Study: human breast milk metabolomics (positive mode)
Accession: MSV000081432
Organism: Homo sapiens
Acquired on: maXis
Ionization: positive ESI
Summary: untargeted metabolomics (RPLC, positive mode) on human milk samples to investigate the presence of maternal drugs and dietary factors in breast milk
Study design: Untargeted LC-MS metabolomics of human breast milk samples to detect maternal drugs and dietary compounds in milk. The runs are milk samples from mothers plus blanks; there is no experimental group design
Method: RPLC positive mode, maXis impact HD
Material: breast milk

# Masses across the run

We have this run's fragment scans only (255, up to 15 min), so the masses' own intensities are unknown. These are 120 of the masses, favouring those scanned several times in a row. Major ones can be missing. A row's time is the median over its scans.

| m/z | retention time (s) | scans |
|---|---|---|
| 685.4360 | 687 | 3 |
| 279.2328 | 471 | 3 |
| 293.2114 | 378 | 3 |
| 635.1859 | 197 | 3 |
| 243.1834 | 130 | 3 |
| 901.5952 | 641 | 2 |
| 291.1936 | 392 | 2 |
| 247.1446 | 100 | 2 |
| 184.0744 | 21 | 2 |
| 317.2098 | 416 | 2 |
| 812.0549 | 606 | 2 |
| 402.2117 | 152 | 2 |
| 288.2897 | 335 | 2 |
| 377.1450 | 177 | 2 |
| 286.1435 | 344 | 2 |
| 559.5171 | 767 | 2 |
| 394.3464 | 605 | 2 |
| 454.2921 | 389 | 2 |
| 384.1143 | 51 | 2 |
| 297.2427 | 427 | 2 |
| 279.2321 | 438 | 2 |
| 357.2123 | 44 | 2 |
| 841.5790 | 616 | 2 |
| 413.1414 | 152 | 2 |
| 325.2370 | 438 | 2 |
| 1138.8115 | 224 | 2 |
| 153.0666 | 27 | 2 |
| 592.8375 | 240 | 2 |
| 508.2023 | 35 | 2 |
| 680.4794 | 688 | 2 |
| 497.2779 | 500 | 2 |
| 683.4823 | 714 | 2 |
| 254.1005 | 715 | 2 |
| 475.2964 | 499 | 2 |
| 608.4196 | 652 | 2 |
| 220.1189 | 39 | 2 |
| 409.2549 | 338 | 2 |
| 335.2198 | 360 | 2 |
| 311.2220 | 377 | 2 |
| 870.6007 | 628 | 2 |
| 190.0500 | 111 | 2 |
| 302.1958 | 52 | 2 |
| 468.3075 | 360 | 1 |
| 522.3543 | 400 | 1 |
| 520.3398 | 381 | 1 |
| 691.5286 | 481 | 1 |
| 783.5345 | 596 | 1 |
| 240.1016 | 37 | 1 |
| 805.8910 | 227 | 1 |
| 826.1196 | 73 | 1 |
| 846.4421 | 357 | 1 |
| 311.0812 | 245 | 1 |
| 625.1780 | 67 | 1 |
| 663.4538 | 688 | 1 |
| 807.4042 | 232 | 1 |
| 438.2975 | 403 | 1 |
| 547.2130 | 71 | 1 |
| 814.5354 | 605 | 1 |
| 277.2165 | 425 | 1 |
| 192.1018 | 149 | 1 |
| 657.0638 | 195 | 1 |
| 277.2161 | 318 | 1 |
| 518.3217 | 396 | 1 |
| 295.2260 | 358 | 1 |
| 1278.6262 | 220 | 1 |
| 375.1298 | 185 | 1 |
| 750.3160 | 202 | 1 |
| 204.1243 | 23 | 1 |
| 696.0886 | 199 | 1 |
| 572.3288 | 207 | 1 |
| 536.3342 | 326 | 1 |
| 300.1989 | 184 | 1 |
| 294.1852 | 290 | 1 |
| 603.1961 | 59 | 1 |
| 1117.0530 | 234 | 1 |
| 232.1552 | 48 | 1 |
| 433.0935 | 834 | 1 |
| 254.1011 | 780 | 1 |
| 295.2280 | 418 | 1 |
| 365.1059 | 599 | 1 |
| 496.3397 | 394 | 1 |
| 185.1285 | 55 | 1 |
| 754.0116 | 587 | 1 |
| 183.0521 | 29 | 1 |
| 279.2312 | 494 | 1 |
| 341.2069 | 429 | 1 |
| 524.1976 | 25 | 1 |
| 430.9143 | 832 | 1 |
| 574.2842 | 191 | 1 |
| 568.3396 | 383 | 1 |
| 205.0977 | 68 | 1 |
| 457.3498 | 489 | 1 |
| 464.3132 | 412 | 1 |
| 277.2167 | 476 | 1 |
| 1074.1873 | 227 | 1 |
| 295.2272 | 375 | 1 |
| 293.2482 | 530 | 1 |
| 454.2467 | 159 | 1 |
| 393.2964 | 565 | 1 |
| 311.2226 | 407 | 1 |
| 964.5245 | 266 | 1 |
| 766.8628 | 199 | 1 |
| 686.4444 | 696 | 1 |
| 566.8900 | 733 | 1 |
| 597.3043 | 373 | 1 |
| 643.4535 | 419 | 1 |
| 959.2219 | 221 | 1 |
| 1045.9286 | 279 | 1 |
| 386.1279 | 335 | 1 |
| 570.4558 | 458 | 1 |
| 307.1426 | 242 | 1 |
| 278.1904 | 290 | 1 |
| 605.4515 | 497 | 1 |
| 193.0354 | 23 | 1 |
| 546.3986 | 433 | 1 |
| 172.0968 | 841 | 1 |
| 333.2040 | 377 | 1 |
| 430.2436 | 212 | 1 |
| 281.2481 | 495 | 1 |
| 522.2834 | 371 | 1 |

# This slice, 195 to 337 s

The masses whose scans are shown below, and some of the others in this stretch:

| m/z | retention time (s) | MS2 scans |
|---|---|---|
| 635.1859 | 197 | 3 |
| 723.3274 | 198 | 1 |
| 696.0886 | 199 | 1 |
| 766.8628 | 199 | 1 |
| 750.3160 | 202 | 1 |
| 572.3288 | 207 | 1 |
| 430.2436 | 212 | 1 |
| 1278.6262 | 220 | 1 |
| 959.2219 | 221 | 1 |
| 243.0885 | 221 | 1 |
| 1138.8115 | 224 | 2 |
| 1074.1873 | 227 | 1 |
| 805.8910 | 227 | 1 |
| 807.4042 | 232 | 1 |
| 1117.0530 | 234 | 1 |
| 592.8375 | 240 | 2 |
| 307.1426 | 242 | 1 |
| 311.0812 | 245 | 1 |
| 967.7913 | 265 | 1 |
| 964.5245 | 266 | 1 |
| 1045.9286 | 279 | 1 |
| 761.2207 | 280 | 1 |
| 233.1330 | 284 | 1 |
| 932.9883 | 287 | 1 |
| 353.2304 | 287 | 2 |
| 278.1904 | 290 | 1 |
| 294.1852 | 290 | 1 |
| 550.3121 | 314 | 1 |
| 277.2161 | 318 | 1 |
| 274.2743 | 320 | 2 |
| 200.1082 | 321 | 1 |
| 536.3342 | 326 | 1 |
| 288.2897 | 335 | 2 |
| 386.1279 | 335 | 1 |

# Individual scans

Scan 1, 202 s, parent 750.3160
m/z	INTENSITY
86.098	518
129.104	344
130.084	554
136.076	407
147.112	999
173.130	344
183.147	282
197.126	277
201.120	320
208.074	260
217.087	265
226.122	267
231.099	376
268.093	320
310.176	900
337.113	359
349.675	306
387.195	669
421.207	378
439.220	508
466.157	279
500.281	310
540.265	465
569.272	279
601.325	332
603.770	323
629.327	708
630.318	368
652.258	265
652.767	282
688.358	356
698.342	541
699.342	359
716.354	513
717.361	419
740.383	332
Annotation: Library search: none. Formula: undetermined. By mass alone: 147.112 C6H15N2O2+, 129.104 C6H13N2O+.

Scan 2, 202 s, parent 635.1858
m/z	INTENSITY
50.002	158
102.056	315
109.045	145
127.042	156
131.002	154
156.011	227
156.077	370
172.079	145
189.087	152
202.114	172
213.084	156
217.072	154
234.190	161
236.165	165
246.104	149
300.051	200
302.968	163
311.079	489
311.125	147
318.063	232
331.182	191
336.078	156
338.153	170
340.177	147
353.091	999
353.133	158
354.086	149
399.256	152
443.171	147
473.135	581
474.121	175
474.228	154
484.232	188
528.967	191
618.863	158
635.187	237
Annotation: [M+H]+ of C24H34N4O14S; a weak lead is COc1cc(NS(=O)(=O)c2ccc(NC3OC(CO)C(OC4OC(CO)C(O)C(O)C4O)C(O)C3O)cc2)nc(OC)n1 or something close to it. This scan alone may not settle the call.
Fragment ions: 50.002 C3N+ | 102.056 C4H8NO2+ | 109.045 C2H9N2OS+ | 156.011 C6H6NO2S+ | 156.077 C6H10N3O2+ | 172.079 C8H14NOS+ | 189.087 C7H13N2O4+ | 213.084 C4H13N4O6+ | 234.190 C12H28NOS+ | 236.165 C14H22NO2+ | 473.135 C18H25N4O9S+ | 484.232 C22H34N3O9+ | 635.187 precursor

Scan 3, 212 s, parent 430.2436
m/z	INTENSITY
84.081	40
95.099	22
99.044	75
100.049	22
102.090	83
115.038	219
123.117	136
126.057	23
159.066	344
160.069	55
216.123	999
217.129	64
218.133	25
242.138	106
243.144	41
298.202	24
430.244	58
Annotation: [M+H]+ of C21H35NO8, probably COC(=O)CCC(=O)OCCN1C(C)(C)CC(OC(=O)CCC(=O)OC)CC1(C)C. Likely class: Carboxylic acids and derivatives.
Fragment ions: 84.081 C5H10N+ tetrahydropyridinium (piperidine type) | 99.044 C5H7O2+ | 102.090 C5H12NO+ | 115.038 C5H7O3+ | 123.117 C9H15+ | 159.066 C7H11O4+ | 216.123 C10H18NO4+ | 242.138 C12H20NO4+ | 430.244 precursor
Ranked candidates for C21H35NO8 [M+H]+: COC(=O)CCC(=O)OCCN1C(C)(C)CC(OC(=O)CCC(=O)OC)CC1(C)C, p=77% | not listed, p=23%

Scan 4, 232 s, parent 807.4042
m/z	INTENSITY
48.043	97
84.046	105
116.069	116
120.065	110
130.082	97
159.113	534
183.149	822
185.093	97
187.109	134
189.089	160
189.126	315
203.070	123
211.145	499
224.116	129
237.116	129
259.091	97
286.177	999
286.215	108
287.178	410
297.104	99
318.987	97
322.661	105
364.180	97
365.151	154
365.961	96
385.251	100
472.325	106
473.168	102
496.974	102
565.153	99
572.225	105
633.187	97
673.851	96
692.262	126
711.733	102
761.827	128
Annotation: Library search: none. Formula: undetermined. By mass alone: 120.065 C4H10NO3+, 84.046 C4H6NO+.

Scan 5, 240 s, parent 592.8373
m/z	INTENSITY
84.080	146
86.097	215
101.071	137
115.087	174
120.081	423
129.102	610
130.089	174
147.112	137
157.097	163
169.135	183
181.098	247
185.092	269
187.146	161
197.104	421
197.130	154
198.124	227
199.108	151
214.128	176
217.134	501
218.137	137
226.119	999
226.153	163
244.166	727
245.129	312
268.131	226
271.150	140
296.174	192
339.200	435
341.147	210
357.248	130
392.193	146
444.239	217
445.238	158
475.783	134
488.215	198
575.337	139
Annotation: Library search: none. Formula: undetermined. By mass alone: 169.135 C9H17N2O+, 147.112 C6H15N2O2+, 115.087 C5H11N2O+, 101.071 C4H9N2O+, 86.097 C5H12N+, 84.080 C5H10N+. Possible markers: 86.097 (leucine or isoleucine immonium).

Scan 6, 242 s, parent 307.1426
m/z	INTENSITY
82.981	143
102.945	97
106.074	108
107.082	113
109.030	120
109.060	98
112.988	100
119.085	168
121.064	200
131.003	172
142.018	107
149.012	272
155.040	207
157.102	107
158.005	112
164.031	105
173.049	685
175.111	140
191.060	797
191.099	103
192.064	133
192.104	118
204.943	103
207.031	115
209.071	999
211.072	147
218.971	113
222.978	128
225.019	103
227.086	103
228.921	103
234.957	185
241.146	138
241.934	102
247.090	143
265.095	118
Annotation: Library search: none. Formula: undetermined. Neutral losses: C3H6 to 265.095. By mass alone: 157.102 C12H13+.

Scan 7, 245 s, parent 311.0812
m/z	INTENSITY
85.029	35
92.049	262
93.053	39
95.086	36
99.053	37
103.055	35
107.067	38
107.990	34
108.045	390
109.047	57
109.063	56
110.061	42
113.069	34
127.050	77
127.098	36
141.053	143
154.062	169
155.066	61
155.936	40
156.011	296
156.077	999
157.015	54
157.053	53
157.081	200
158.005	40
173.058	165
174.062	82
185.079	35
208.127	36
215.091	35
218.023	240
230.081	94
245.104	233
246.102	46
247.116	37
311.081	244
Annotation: [M+H]+ of C12H14N4O4S, probably Sulfadimethoxine, COc1cc(NS(=O)(=O)c2ccc(N)cc2)nc(OC)n1. Likely class: Benzene and substituted derivatives.
Fragment ions: 92.049 C6H6N+ | 108.045 C6H6NO+ | 109.063 C2H9N2O3+ | 110.061 C6H8NO+ | 127.050 C5H7N2O2+ | 154.062 C6H8N3O2+ | 156.011 C6H6NO2S+ | 156.077 C6H10N3O2+ | 218.023 C6H8N3O4S+ | 245.104 C12H13N4O2+ | 311.081 precursor
Ranked candidates for C12H14N4O4S [M+H]+: Sulfadimethoxine, COc1cc(NS(=O)(=O)c2ccc(N)cc2)nc(OC)n1, p=76% | sulphamoprine, COc1cc(OC)nc(NS(=O)(=O)c2ccc(N)cc2)n1, p=9% | Sulfadoxine, COc1ncnc(NS(=O)(=O)c2ccc(N)cc2)c1OC, p=5% | not listed, p=10%

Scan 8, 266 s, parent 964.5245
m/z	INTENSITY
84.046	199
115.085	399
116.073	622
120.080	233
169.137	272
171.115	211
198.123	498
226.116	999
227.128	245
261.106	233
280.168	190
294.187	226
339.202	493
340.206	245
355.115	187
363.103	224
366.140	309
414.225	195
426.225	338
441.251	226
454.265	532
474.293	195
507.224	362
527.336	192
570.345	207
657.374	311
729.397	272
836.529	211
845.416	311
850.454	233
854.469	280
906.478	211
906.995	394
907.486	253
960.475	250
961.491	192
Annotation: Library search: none. Formula: undetermined. By mass alone: 115.085 C5H11N2O+, 84.046 C4H6NO+. Possible markers: 84.046 (glutamate or glutamine fragment).

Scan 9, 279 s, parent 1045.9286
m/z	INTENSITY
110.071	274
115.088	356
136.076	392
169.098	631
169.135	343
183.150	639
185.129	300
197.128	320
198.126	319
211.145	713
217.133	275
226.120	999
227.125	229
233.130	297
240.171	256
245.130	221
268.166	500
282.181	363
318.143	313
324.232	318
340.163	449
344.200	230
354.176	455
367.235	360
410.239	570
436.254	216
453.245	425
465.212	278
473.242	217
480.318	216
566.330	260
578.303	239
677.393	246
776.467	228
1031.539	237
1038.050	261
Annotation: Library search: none. Formula: undetermined. By mass alone: 115.088 C5H11N2O+.

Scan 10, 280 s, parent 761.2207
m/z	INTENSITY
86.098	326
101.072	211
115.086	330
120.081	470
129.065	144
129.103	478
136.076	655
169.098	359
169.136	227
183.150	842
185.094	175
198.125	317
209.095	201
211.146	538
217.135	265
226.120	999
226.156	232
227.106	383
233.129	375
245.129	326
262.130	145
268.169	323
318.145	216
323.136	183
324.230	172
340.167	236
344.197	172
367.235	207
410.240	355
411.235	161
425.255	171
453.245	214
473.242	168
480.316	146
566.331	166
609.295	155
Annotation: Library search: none. Formula: undetermined. By mass alone: 120.081 C8H10N+, 115.086 C5H11N2O+, 101.072 C4H9N2O+, 86.098 C5H12N+. Possible markers: 120.081 (phenylalanine immonium), 86.098 (leucine or isoleucine immonium).

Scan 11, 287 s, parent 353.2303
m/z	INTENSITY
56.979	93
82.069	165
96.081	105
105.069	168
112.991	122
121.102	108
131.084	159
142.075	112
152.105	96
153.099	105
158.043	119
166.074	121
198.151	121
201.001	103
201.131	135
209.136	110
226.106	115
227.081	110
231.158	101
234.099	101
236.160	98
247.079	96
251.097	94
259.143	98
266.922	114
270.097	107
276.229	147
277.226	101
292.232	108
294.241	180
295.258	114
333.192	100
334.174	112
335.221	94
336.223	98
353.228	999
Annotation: Best ion formula, uncertain: C18H34NaO5+. This ion alone may not settle the call.

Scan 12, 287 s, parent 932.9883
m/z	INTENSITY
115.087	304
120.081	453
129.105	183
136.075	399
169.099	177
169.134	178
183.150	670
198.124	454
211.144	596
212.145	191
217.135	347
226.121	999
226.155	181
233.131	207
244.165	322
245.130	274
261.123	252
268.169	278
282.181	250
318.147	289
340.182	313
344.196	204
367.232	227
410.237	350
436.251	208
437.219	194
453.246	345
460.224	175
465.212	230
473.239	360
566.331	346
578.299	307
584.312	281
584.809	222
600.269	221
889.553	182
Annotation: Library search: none. Formula: undetermined. By mass alone: 120.081 C8H10N+, 115.087 C5H11N2O+. Possible markers: 120.081 (phenylalanine immonium).

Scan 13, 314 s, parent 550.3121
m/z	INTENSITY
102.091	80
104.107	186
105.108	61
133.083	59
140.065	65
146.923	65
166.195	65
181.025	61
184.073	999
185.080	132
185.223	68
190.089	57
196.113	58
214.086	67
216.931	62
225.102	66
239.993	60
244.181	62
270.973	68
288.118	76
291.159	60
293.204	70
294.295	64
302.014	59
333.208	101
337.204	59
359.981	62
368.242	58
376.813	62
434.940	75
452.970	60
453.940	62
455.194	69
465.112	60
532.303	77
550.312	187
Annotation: Best ion formula, uncertain: C26H49NO9P+. This scan alone may not settle the call.
Fragment ions: 102.091 C5H12NO+ | 104.107 C5H14NO+ | 181.025 C5H10O5P+ | 184.073 C5H15NO4P+ | 185.080 C9H13O4+ | 190.089 C11H12NO2+ | 196.113 C14H14N+ | 291.159 C17H23O4+ | 337.204 C19H29O5+ | 368.242 C20H34NO5+ | 532.303 C26H47NO8P+ | 550.312 precursor

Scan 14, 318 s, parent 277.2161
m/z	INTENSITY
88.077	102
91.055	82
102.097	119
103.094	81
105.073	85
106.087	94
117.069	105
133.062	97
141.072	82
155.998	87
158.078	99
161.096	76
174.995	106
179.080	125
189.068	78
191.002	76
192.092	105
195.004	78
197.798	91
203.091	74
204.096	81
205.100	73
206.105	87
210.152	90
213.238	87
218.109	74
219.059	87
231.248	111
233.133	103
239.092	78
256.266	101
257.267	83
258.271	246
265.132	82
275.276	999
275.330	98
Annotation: Best ion formula, uncertain: C16H30NaO2+. This ion alone may not settle the call. Much of the strong signal is not assigned to this ion.

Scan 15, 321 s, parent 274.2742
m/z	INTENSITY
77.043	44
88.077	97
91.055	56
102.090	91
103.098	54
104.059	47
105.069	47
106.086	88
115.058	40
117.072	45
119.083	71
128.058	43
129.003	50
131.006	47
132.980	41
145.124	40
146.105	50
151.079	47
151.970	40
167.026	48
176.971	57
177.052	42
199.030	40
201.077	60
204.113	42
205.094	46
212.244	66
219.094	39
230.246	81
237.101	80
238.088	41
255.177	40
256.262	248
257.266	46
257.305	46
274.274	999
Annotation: Best ion formula, uncertain: C16H36NO2+.

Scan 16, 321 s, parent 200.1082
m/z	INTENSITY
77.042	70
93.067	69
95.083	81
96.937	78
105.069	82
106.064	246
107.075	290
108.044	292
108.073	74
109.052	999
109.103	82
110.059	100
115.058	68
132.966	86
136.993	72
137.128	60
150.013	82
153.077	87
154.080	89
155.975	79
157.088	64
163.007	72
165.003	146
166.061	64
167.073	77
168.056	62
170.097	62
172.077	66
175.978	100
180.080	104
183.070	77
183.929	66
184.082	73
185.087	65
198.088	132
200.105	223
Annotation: C13H14NO+; most likely C13H13NO as [M+H]+. No structure assigned.
Fragment ions: 105.069 C8H9+ | 106.064 C7H8N+ | 108.044 C6H6NO+ | 110.059 C6H8NO+ | 170.097 C12H12N+ | 172.077 C11H10NO+
Ranked candidates for C13H13NO [M+H]+: p-(p-Toluidino)phenol, Cc1ccc(Nc2ccc(O)cc2)cc1, p=21% | 3-(4-methylanilino)phenol, Cc1ccc(Nc2cccc(O)c2)cc1, p=5% | 4-(3-methylanilino)phenol, Cc1cccc(Nc2ccc(O)cc2)c1, p=3% | not listed, p=71%

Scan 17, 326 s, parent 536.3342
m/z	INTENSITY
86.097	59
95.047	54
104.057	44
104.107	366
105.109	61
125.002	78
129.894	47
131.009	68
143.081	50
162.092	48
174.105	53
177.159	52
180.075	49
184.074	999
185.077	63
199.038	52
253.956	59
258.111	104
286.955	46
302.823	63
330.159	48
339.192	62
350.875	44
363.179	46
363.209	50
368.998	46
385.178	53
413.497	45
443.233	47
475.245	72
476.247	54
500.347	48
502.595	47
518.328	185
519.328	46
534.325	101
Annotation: Best ion formula, uncertain: C26H51NO8P+. Likely class: Glycerophospholipids.
Fragment ions: 86.097 C5H12N+ | 104.107 C5H14NO+ | 125.002 C2H6O4P+ | 162.092 C10H12NO+ | 184.074 C5H15NO4P+ | 339.192 C15H32O6P+ | 518.328 C26H49NO7P+

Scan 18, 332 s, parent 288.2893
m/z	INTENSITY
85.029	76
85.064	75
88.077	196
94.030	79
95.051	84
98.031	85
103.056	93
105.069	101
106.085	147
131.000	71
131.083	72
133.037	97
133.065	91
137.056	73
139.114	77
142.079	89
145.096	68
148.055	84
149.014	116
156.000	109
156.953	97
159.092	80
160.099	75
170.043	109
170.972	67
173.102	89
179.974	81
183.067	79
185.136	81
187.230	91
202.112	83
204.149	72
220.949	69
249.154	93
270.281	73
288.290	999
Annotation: Best ion formula, uncertain: C17H38NO2+.

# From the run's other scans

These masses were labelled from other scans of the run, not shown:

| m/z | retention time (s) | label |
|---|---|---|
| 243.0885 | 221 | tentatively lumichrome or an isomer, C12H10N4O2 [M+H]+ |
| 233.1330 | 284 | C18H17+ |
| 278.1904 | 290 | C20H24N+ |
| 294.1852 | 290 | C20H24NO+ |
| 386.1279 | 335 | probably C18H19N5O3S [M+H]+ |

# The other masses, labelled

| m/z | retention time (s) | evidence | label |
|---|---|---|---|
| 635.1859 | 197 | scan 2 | tentatively COc1cc(NS(=O)(=O)c2ccc(NC3OC(CO)C(OC4OC(CO)C(O)C(O)C4O)C(O)C3O)cc2)nc(OC)n1 or an isomer, C24H34N4O14S [M+H]+ |
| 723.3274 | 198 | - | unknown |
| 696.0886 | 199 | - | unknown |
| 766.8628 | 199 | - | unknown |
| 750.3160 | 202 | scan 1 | unknown |
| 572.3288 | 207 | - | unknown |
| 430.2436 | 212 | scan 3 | likely COC(=O)CCC(=O)OCCN1C(C)(C)CC(OC(=O)CCC(=O)OC)CC1(C)C, C21H35NO8 [M+H]+, usually a lab contaminant |
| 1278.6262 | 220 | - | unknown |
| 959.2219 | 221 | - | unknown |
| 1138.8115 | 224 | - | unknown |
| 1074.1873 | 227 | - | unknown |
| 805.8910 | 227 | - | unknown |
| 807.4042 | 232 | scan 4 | unknown |
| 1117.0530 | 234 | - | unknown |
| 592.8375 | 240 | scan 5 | unknown |
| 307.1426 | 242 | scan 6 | unknown |
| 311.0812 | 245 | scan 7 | likely Sulfadimethoxine, C12H14N4O4S [M+H]+, often an added standard |
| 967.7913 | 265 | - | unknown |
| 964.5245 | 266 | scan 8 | unknown |
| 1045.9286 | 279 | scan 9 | unknown |
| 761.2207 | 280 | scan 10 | unknown |
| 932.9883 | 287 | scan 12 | unknown |
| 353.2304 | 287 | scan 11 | tentatively C18H34NaO5+ |
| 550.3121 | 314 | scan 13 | tentatively C26H49NO9P+ |
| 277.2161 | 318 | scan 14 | tentatively C16H30NaO2+ (the spectrum may be mixed) |
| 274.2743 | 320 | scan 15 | tentatively C16H36NO2+ |
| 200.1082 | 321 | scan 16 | probably C13H13NO [M+H]+ |
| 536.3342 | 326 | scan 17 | tentatively C26H51NO8P+ |
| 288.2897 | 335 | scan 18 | tentatively C17H38NO2+ |